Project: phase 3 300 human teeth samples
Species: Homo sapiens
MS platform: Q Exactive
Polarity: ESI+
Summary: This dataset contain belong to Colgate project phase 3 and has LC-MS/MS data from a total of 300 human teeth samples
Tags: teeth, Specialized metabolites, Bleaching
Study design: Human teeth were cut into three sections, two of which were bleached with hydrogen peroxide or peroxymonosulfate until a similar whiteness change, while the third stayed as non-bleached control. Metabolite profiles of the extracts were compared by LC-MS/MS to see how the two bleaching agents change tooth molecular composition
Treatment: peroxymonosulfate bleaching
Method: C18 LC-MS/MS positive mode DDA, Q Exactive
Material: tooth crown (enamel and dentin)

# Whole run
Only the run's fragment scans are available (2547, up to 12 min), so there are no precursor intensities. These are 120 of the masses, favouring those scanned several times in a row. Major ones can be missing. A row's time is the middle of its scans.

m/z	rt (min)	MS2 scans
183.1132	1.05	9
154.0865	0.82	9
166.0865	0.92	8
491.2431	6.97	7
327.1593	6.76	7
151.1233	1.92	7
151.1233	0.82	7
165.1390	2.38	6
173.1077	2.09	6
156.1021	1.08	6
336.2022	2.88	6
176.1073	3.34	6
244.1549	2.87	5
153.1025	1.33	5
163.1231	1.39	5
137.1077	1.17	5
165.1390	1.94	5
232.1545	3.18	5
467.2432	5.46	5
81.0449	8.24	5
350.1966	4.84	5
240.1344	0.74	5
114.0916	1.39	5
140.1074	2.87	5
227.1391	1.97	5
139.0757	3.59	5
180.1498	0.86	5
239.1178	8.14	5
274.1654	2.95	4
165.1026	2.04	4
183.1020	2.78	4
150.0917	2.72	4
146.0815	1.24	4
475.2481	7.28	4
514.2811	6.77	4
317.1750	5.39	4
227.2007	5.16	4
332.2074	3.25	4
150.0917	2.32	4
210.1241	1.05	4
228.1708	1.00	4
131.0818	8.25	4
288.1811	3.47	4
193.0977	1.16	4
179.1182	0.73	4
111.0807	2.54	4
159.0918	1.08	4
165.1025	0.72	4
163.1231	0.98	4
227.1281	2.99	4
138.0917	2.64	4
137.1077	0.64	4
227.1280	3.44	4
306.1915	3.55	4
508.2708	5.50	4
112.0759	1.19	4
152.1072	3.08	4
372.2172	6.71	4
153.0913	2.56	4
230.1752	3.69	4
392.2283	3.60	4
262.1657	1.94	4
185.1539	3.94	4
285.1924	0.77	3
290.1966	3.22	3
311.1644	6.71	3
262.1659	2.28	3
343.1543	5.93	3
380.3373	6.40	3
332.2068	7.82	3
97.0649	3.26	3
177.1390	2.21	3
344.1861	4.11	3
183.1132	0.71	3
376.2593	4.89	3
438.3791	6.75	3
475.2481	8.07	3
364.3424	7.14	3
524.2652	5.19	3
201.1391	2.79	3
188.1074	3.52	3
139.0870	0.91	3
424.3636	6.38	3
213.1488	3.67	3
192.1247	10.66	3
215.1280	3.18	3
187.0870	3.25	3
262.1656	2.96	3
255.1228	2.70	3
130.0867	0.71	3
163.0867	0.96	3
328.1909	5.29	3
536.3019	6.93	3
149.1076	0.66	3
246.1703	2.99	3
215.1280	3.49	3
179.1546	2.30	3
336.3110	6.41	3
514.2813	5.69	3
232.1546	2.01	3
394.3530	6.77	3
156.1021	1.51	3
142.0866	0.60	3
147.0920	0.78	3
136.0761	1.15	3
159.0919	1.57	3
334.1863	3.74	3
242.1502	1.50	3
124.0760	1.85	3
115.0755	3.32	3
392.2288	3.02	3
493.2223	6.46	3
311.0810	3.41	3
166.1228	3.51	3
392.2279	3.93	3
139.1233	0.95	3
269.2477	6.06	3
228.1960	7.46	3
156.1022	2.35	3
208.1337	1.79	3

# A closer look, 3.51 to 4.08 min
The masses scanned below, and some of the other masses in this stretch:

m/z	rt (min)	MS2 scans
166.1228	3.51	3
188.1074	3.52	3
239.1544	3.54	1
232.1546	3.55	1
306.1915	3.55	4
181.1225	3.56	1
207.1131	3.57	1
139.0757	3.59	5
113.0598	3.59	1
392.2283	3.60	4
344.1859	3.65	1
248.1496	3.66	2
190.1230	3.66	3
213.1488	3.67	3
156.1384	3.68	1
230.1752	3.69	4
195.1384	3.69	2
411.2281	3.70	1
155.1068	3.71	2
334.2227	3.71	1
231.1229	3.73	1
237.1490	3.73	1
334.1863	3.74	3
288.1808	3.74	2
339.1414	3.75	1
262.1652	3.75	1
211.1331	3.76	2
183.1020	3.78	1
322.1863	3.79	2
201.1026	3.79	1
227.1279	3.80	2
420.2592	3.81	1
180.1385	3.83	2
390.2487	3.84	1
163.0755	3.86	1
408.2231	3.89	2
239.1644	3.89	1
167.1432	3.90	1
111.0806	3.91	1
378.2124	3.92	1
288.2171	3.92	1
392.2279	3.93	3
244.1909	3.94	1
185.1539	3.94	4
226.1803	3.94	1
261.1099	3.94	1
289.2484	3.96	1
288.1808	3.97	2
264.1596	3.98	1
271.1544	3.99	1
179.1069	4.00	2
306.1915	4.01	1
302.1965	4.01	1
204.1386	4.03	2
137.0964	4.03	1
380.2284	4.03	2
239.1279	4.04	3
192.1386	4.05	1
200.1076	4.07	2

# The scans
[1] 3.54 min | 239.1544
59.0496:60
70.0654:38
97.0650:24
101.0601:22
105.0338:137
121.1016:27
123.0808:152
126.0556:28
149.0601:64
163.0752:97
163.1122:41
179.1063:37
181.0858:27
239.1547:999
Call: By mass alone: 59.0496 C3H7O+. No formula scored well. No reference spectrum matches.

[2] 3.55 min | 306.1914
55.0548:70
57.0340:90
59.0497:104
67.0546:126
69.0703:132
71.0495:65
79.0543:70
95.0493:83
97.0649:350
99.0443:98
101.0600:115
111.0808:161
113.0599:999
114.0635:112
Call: Fragments: 113.0599 C6H9O2+, 111.0808 C7H11O+, 101.0600 C5H9O2+, 97.0649 C6H9O+, 69.0703 C5H9+, 67.0546 C5H7+. Likely formula C14H24O6 ([M+NH4]+, ion C14H28NO6+).

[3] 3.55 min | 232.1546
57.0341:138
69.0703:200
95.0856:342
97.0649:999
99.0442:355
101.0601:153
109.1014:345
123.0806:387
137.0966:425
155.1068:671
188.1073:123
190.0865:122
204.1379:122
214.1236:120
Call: Fragment formulas: 155.1068 C9H15O2+, 137.0966 C9H13O+, 123.0806 C8H11O+, 109.1014 C8H13+, 99.0442 C5H7O2+, 97.0649 C6H9O+. Likely formula C11H18O4 ([M+NH4]+, ion C11H22NO4+).

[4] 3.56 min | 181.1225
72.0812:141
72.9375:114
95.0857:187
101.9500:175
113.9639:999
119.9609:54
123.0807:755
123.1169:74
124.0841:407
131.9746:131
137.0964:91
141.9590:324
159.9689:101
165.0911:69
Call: Composition C11H17O2+; not identified further. This scan alone may not settle the call. Some main peaks are unassigned, so the spectrum may be mixed.

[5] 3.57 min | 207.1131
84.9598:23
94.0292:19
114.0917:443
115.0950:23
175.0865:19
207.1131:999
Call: Assigned product ions: 175.0865 C10H11N2O+, 114.0917 C6H12NO+. Composition C11H15N2O2+; not identified further.
Structure candidates for C11H16N2O3 [M+H-H2O]+, most likely first:
COC1CC(CO)N(C(=O)c2ccc[nH]2)C1, p=0.21
none of these, p=0.79

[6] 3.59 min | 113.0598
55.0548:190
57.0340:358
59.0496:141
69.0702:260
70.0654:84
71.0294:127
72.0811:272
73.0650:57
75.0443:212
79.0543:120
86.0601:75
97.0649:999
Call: Losses from the precursor: CO2 to 69.0702. Fragment formulas: 75.0443 C3H7O2+, 69.0702 C5H9+, 59.0496 C3H7O+, 57.0340 C3H5O+, 55.0548 C4H7+. Composition C6H9O2+; not identified further.

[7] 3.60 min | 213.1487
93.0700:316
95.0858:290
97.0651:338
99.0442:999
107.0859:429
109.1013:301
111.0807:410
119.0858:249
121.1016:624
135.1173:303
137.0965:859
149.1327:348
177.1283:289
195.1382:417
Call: Losses from the precursor: H2O to 195.1382, 2 H2O to 177.1283, CH2O2 + H2O to 149.1327. By mass alone: 137.0965 C9H13O+, 121.1016 C9H13+, 111.0807 C7H11O+, 107.0859 C8H11+, 99.0442 C5H7O2+. No formula scored well. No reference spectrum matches.

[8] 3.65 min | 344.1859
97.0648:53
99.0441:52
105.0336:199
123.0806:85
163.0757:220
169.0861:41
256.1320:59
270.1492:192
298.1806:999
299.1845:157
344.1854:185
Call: Assigned product ions: 298.1806 C19H24NO2+, 270.1492 C17H20NO2+, 163.0757 C10H11O2+, 105.0336 C7H5O+. Composition C20H26NO4+; not identified further.

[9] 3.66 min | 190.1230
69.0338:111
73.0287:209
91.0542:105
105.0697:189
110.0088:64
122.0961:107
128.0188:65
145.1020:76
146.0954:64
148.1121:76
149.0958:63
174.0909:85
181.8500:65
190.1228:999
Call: Losses from the precursor: C2H2O to 148.1121, CH3NO to 145.1020. Composition C12H16NO+; not identified further. This scan alone may not settle the call.

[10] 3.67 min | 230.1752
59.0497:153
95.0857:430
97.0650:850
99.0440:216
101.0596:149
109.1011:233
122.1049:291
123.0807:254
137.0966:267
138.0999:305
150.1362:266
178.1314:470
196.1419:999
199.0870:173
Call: Fragments: 137.0966 C9H13O+, 123.0807 C8H11O+, 109.1011 C8H13+, 99.0440 C5H7O2+, 97.0650 C6H9O+, 95.0857 C7H11+. Likely formula C12H20O3 ([M+NH4]+, ion C12H24NO3+).

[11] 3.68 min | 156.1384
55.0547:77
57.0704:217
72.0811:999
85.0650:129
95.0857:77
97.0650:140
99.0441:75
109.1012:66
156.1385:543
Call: Peaks explained: 97.0650 C6H9O+, 95.0857 C7H11+, 85.0650 C5H9O+, 72.0811 C4H10N+, 57.0704 C4H9+, 55.0547 C4H7+. Likely formula C9H17NO ([M+H]+, ion C9H18NO+).

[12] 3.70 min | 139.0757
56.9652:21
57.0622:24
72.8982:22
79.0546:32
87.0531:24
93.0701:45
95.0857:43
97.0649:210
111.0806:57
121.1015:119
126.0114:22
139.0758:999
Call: Peaks explained: 111.0806 C7H11O+, 97.0649 C6H9O+, 95.0857 C7H11+, 93.0701 C7H9+. Composition C8H11O2+; not identified further.
Structure candidates for C8H10O2 [M+H]+, most likely first:
2-Acetyl-3,5-dimethylfuran, CC(=O)c1oc(C)cc1C, p=0.05
3-Acetyl-2,5-dimethylfuran, CC(=O)c1cc(C)oc1C, p=0.05
1-(4,5-dimethylfuran-2-yl)ethanone, CC(=O)c1cc(C)c(C)o1, p=0.04
[(E)-hex-2-en-4-ynyl] acetate, CC#CC=CCOC(C)=O, p=0.03
none of these, p=0.83

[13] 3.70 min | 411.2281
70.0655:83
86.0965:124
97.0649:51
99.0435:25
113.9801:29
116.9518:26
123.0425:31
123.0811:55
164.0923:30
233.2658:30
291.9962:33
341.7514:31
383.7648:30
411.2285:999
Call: Peaks explained: 86.0965 C5H12N+, 70.0655 C4H8N+. Likely formula C24H30N2O4 ([M+H]+, ion C24H31N2O4+).

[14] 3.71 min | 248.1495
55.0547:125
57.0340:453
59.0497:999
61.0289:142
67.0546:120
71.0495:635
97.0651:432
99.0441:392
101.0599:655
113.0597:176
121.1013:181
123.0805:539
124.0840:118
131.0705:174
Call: Assigned ions: 101.0599 C5H9O2+, 71.0495 C4H7O+, 59.0497 C3H7O+. Likely formula C11H18O5 ([M+NH4]+, ion C11H22NO5+).

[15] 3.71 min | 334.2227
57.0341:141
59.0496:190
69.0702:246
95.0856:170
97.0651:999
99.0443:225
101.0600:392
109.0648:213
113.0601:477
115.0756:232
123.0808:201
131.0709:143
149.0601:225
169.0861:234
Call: Fragment formulas: 113.0601 C6H9O2+, 101.0600 C5H9O2+, 97.0651 C6H9O+, 69.0702 C5H9+. Likely formula C16H28O6 ([M+NH4]+, ion C16H32NO6+).

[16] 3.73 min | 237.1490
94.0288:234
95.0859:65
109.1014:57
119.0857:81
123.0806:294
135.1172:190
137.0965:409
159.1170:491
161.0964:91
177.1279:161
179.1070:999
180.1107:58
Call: Assigned product ions: 179.1070 C11H15O2+, 159.1170 C12H15+, 137.0965 C9H13O+. Composition C14H21O3+; not identified further.

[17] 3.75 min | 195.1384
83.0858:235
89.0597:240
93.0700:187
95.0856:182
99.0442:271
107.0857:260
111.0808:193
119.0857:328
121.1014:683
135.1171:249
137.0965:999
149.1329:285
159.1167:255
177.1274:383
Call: Comes out with scan 10, and together they fit one molecule, C12H20O3, as [M+NH4]+ there and [M+H-H2O]+ here. That would make the ion C12H19O2+.

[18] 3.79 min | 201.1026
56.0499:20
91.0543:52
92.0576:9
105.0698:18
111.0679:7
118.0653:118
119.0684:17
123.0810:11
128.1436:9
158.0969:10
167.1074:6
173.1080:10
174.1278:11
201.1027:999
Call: Assigned product ions: 118.0653 C8H8N+, 105.0698 C8H9+, 91.0543 C7H7+, 56.0499 C3H6N+. Likely formula C12H12N2O ([M+H]+, ion C12H13N2O+).
Structure candidates for C12H12N2O [M+H]+, most likely first:
4-benzylidene-2-ethyl-1H-imidazol-5-one, CCC1=NC(=Cc2ccccc2)C(=O)N1, p=0.38
none of these, p=0.62

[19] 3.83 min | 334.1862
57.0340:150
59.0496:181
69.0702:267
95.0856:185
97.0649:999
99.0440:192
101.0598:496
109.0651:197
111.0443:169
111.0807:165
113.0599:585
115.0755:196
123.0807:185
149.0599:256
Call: Assigned ions: 113.0599 C6H9O2+, 101.0598 C5H9O2+, 97.0649 C6H9O+, 69.0702 C5H9+. Likely formula C15H24O7 ([M+NH4]+, ion C15H28NO7+).
Structure candidates for C15H24O7 [M+NH4]+, most likely first:
CC1(C)OCC(C2OC(C)(C)OC2C2OC(C)(C)OC2=O)O1, p=0.11
none of these, p=0.89

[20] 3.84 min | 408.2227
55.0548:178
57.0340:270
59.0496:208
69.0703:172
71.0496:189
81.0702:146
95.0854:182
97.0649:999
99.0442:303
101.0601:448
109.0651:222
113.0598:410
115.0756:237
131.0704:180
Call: Assigned product ions: 113.0598 C6H9O2+, 101.0601 C5H9O2+, 97.0649 C6H9O+. Likely formula C18H30O9 ([M+NH4]+, ion C18H34NO9+).

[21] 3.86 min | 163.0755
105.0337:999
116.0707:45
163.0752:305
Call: Likely formula C10H10O2 ([M+H]+, ion C10H11O2+).
Structure candidates for C10H10O2 [M+H]+, most likely first:
Allyl benzoate, C=CCOC(=O)c1ccccc1, p=0.13
Benzoylacetone, CC(=O)CC(=O)c1ccccc1, p=0.09
1-(7-methoxycyclohepta-1,3,4,6-tetraen-1-yl)ethanone, COC1=CC=C=CC=C1C(C)=O, p=0.05
none of these, p=0.73

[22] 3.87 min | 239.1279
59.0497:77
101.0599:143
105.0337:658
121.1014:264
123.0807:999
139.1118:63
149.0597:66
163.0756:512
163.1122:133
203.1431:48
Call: Fragments: 123.0807 C8H11O+, 105.0337 C7H5O+. Likely formula C13H18O4 ([M+H]+, ion C13H19O4+).
Structure candidates for C13H18O4 [M+H]+, most likely first:
1-(2-hydroxypropoxy)propan-2-yl benzoate, CC(O)COCC(C)OC(=O)c1ccccc1, p=0.13
2-(2-hydroxypropoxy)propyl benzoate, CC(O)COC(C)COC(=O)c1ccccc1, p=0.04
1-(1-hydroxypropan-2-yloxy)propan-2-yl benzoate, CC(CO)OCC(C)OC(=O)c1ccccc1, p=0.03
none of these, p=0.80

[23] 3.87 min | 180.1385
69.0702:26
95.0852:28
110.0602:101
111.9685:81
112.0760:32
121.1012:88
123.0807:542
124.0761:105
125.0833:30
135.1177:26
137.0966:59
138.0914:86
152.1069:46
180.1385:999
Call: Assigned ions: 124.0761 C7H10NO+, 123.0807 C8H11O+. Composition C11H18NO+; not identified further.

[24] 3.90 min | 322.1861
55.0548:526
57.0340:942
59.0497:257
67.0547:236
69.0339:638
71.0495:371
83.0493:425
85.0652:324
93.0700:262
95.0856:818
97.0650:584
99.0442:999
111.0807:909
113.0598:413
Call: Fragment formulas: 111.0807 C7H11O+, 99.0442 C5H7O2+, 57.0340 C3H5O+. Likely formula C14H24O7 ([M+NH4]+, ion C14H28NO7+).
Structure candidates for C14H24O7 [M+NH4]+, most likely first:
OCC(COCC1CO1)(COCC1CO1)COCC1CO1, p=0.07
1,2,4-tris(oxiran-2-ylmethoxy)pentan-3-ol, CC(OCC1CO1)C(O)C(COCC1CO1)OCC1CO1, p=0.03
none of these, p=0.90

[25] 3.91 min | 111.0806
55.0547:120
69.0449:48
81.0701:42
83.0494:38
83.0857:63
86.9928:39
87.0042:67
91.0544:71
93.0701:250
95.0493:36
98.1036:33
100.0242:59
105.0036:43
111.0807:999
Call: Fragment formulas: 95.0493 C6H7O+, 93.0701 C7H9+, 83.0857 C6H11+, 83.0494 C5H7O+, 81.0701 C6H9+, 55.0547 C4H7+. Composition C7H11O+; not identified further.

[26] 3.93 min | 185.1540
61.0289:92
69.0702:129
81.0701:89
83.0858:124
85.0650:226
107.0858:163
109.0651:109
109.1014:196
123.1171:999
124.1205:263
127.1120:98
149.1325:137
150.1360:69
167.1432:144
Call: Peaks explained: 123.1171 C9H15+, 85.0650 C5H9O+. Likely formula C11H20O2 ([M+H]+, ion C11H21O2+).

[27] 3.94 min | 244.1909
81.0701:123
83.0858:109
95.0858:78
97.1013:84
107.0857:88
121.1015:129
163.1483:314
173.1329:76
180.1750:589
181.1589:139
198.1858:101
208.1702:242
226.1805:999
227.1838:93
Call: Peaks explained: 226.1805 C13H24NO2+, 208.1702 C13H22NO+, 180.1750 C12H22N+, 163.1483 C12H19+. Likely formula C13H25NO3 ([M+H]+, ion C13H26NO3+).
Structure candidates for C13H25NO3 [M+H]+, most likely first:
13-amino-13-oxotridecanoic acid, NC(=O)CCCCCCCCCCCC(=O)O (in silico), p=0.21
none of these, p=0.79

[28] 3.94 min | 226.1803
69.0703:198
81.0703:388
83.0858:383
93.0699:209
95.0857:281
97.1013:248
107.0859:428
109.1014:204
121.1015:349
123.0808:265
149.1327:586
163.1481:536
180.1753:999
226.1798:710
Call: Appears at about the same time as scan 27, and the two masses fit one molecule, C13H25NO3, as [M+H]+ there and [M+H-H2O]+ here. That would make the ion C13H24NO2+.

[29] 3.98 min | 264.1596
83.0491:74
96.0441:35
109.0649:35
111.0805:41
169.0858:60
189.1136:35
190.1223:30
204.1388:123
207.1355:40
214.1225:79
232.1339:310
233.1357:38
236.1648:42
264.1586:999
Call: Losses from the precursor: CO to 236.1648, CH4O to 232.1339, C2H4O2 to 204.1388. Assigned ions: 236.1648 C14H22NO2+, 232.1339 C14H18NO2+, 214.1225 C14H16NO+, 204.1388 C13H18NO+, 169.0858 C9H13O3+, 83.0491 C5H7O+. Likely formula C15H21NO3 ([M+H]+, ion C15H22NO3+).

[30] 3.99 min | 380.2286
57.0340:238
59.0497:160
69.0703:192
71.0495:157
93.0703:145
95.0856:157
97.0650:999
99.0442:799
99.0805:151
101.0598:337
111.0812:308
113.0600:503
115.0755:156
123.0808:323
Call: Assigned ions: 113.0600 C6H9O2+, 99.0442 C5H7O2+, 97.0650 C6H9O+. Likely formula C17H30O8 ([M+NH4]+, ion C17H34NO8+).

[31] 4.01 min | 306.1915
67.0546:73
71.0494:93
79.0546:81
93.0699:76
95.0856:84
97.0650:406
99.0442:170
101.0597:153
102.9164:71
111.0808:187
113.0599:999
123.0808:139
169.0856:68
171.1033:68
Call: Peaks explained: 113.0599 C6H9O2+, 97.0650 C6H9O+. Likely formula C14H24O6 ([M+NH4]+, ion C14H28NO6+).

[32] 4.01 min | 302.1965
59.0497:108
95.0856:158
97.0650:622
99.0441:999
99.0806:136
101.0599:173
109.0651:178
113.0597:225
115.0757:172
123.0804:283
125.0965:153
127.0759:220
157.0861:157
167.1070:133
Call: Fragments: 99.0441 C5H7O2+, 97.0650 C6H9O+. Likely formula C15H24O5 ([M+NH4]+, ion C15H28NO5+).

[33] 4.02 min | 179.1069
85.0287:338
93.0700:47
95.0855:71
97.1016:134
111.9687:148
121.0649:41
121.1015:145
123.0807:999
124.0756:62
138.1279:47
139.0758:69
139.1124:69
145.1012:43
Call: Fragments: 123.0807 C8H11O+, 121.1015 C9H13+, 97.1016 C7H13+, 85.0287 C4H5O2+. Composition C11H15O2+; not identified further.

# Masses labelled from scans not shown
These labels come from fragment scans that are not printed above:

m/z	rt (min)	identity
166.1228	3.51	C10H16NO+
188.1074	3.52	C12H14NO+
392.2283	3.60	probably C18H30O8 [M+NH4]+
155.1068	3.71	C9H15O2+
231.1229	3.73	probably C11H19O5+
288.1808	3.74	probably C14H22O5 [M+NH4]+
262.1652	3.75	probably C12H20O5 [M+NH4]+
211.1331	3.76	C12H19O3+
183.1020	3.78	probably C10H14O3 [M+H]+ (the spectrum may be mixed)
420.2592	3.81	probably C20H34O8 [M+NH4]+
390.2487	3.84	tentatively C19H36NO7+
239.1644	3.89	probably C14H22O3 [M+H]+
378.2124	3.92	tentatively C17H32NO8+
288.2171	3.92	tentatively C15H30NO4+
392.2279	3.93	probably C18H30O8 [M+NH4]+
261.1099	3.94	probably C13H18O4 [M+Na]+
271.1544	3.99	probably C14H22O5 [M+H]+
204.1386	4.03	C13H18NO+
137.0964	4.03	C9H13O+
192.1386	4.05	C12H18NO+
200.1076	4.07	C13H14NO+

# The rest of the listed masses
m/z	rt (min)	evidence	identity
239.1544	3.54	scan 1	unlabelled
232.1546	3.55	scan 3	probably C11H18O4 [M+NH4]+
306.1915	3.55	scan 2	probably C14H24O6 [M+NH4]+
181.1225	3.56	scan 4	probably C11H17O2+ (the spectrum may be mixed)
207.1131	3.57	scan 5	C11H15N2O2+
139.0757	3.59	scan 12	C8H11O2+
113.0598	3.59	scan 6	probably C6H9O2+
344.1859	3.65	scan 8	C20H26NO4+
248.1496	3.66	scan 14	probably C11H18O5 [M+NH4]+
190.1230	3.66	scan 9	probably C12H16NO+
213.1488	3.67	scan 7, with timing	probably [M+H]+ of the molecule that gives 230.1752 (C12H20O3)
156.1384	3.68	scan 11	probably C9H17NO [M+H]+
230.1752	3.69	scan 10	probably C12H20O3 [M+NH4]+
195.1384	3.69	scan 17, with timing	probably [M+H-H2O]+ of the molecule that gives 230.1752 (C12H20O3)
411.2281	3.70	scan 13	probably C24H30N2O4 [M+H]+
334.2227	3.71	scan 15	probably C16H28O6 [M+NH4]+
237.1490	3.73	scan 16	C14H21O3+
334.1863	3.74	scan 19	probably C15H24O7 [M+NH4]+
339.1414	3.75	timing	probably [M+Na]+ of the molecule that gives 334.1863 (C15H24O7)
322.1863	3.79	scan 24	probably C14H24O7 [M+NH4]+
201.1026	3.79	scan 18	probably C12H12N2O [M+H]+
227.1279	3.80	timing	probably [M+H-H2O]+ of the molecule that gives 262.1652 (C12H20O5)
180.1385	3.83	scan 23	C11H18NO+
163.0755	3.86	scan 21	probably C10H10O2 [M+H]+
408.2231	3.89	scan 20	probably C18H30O9 [M+NH4]+
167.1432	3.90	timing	probably [M+H-H2O]+ of the molecule that gives 185.1539 (C11H20O2)
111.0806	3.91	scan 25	C7H11O+
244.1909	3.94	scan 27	probably C13H25NO3 [M+H]+
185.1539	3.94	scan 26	probably C11H20O2 [M+H]+
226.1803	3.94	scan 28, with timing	probably [M+H-H2O]+ of the molecule that gives 244.1909 (C13H25NO3)
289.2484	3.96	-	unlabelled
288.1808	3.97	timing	probably [M+NH4]+ of the molecule that gives 271.1544 (C14H22O5)
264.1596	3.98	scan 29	probably C15H21NO3 [M+H]+
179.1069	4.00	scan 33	C11H15O2+
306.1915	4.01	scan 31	probably C14H24O6 [M+NH4]+
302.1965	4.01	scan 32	probably C15H24O5 [M+NH4]+
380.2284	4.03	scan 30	probably C17H30O8 [M+NH4]+
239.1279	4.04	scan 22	probably C13H18O4 [M+H]+

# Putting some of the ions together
- At 3.69 min, 3 masses probably come from one molecule, C12H20O3: 230.1752 [M+NH4]+, 213.1488 [M+H]+ and 195.1384 [M+H-H2O]+.
- At 3.74 min, 2 masses probably come from one molecule, C15H24O7: 334.1863 [M+NH4]+ and 339.1414 [M+Na]+.
- At 3.75 min, 2 masses probably come from one molecule, C12H20O5: 262.1652 [M+NH4]+ and 227.1279 [M+H-H2O]+.
- At 3.94 min, 2 masses probably come from one molecule, C13H25NO3: 244.1909 [M+H]+ and 226.1803 [M+H-H2O]+.
- At 3.94 min, 2 masses probably come from one molecule, C11H20O2: 185.1539 [M+H]+ and 167.1432 [M+H-H2O]+.
- At 3.99 min, 2 masses probably come from one molecule, C14H22O5: 271.1544 [M+H]+ and 288.1808 [M+NH4]+.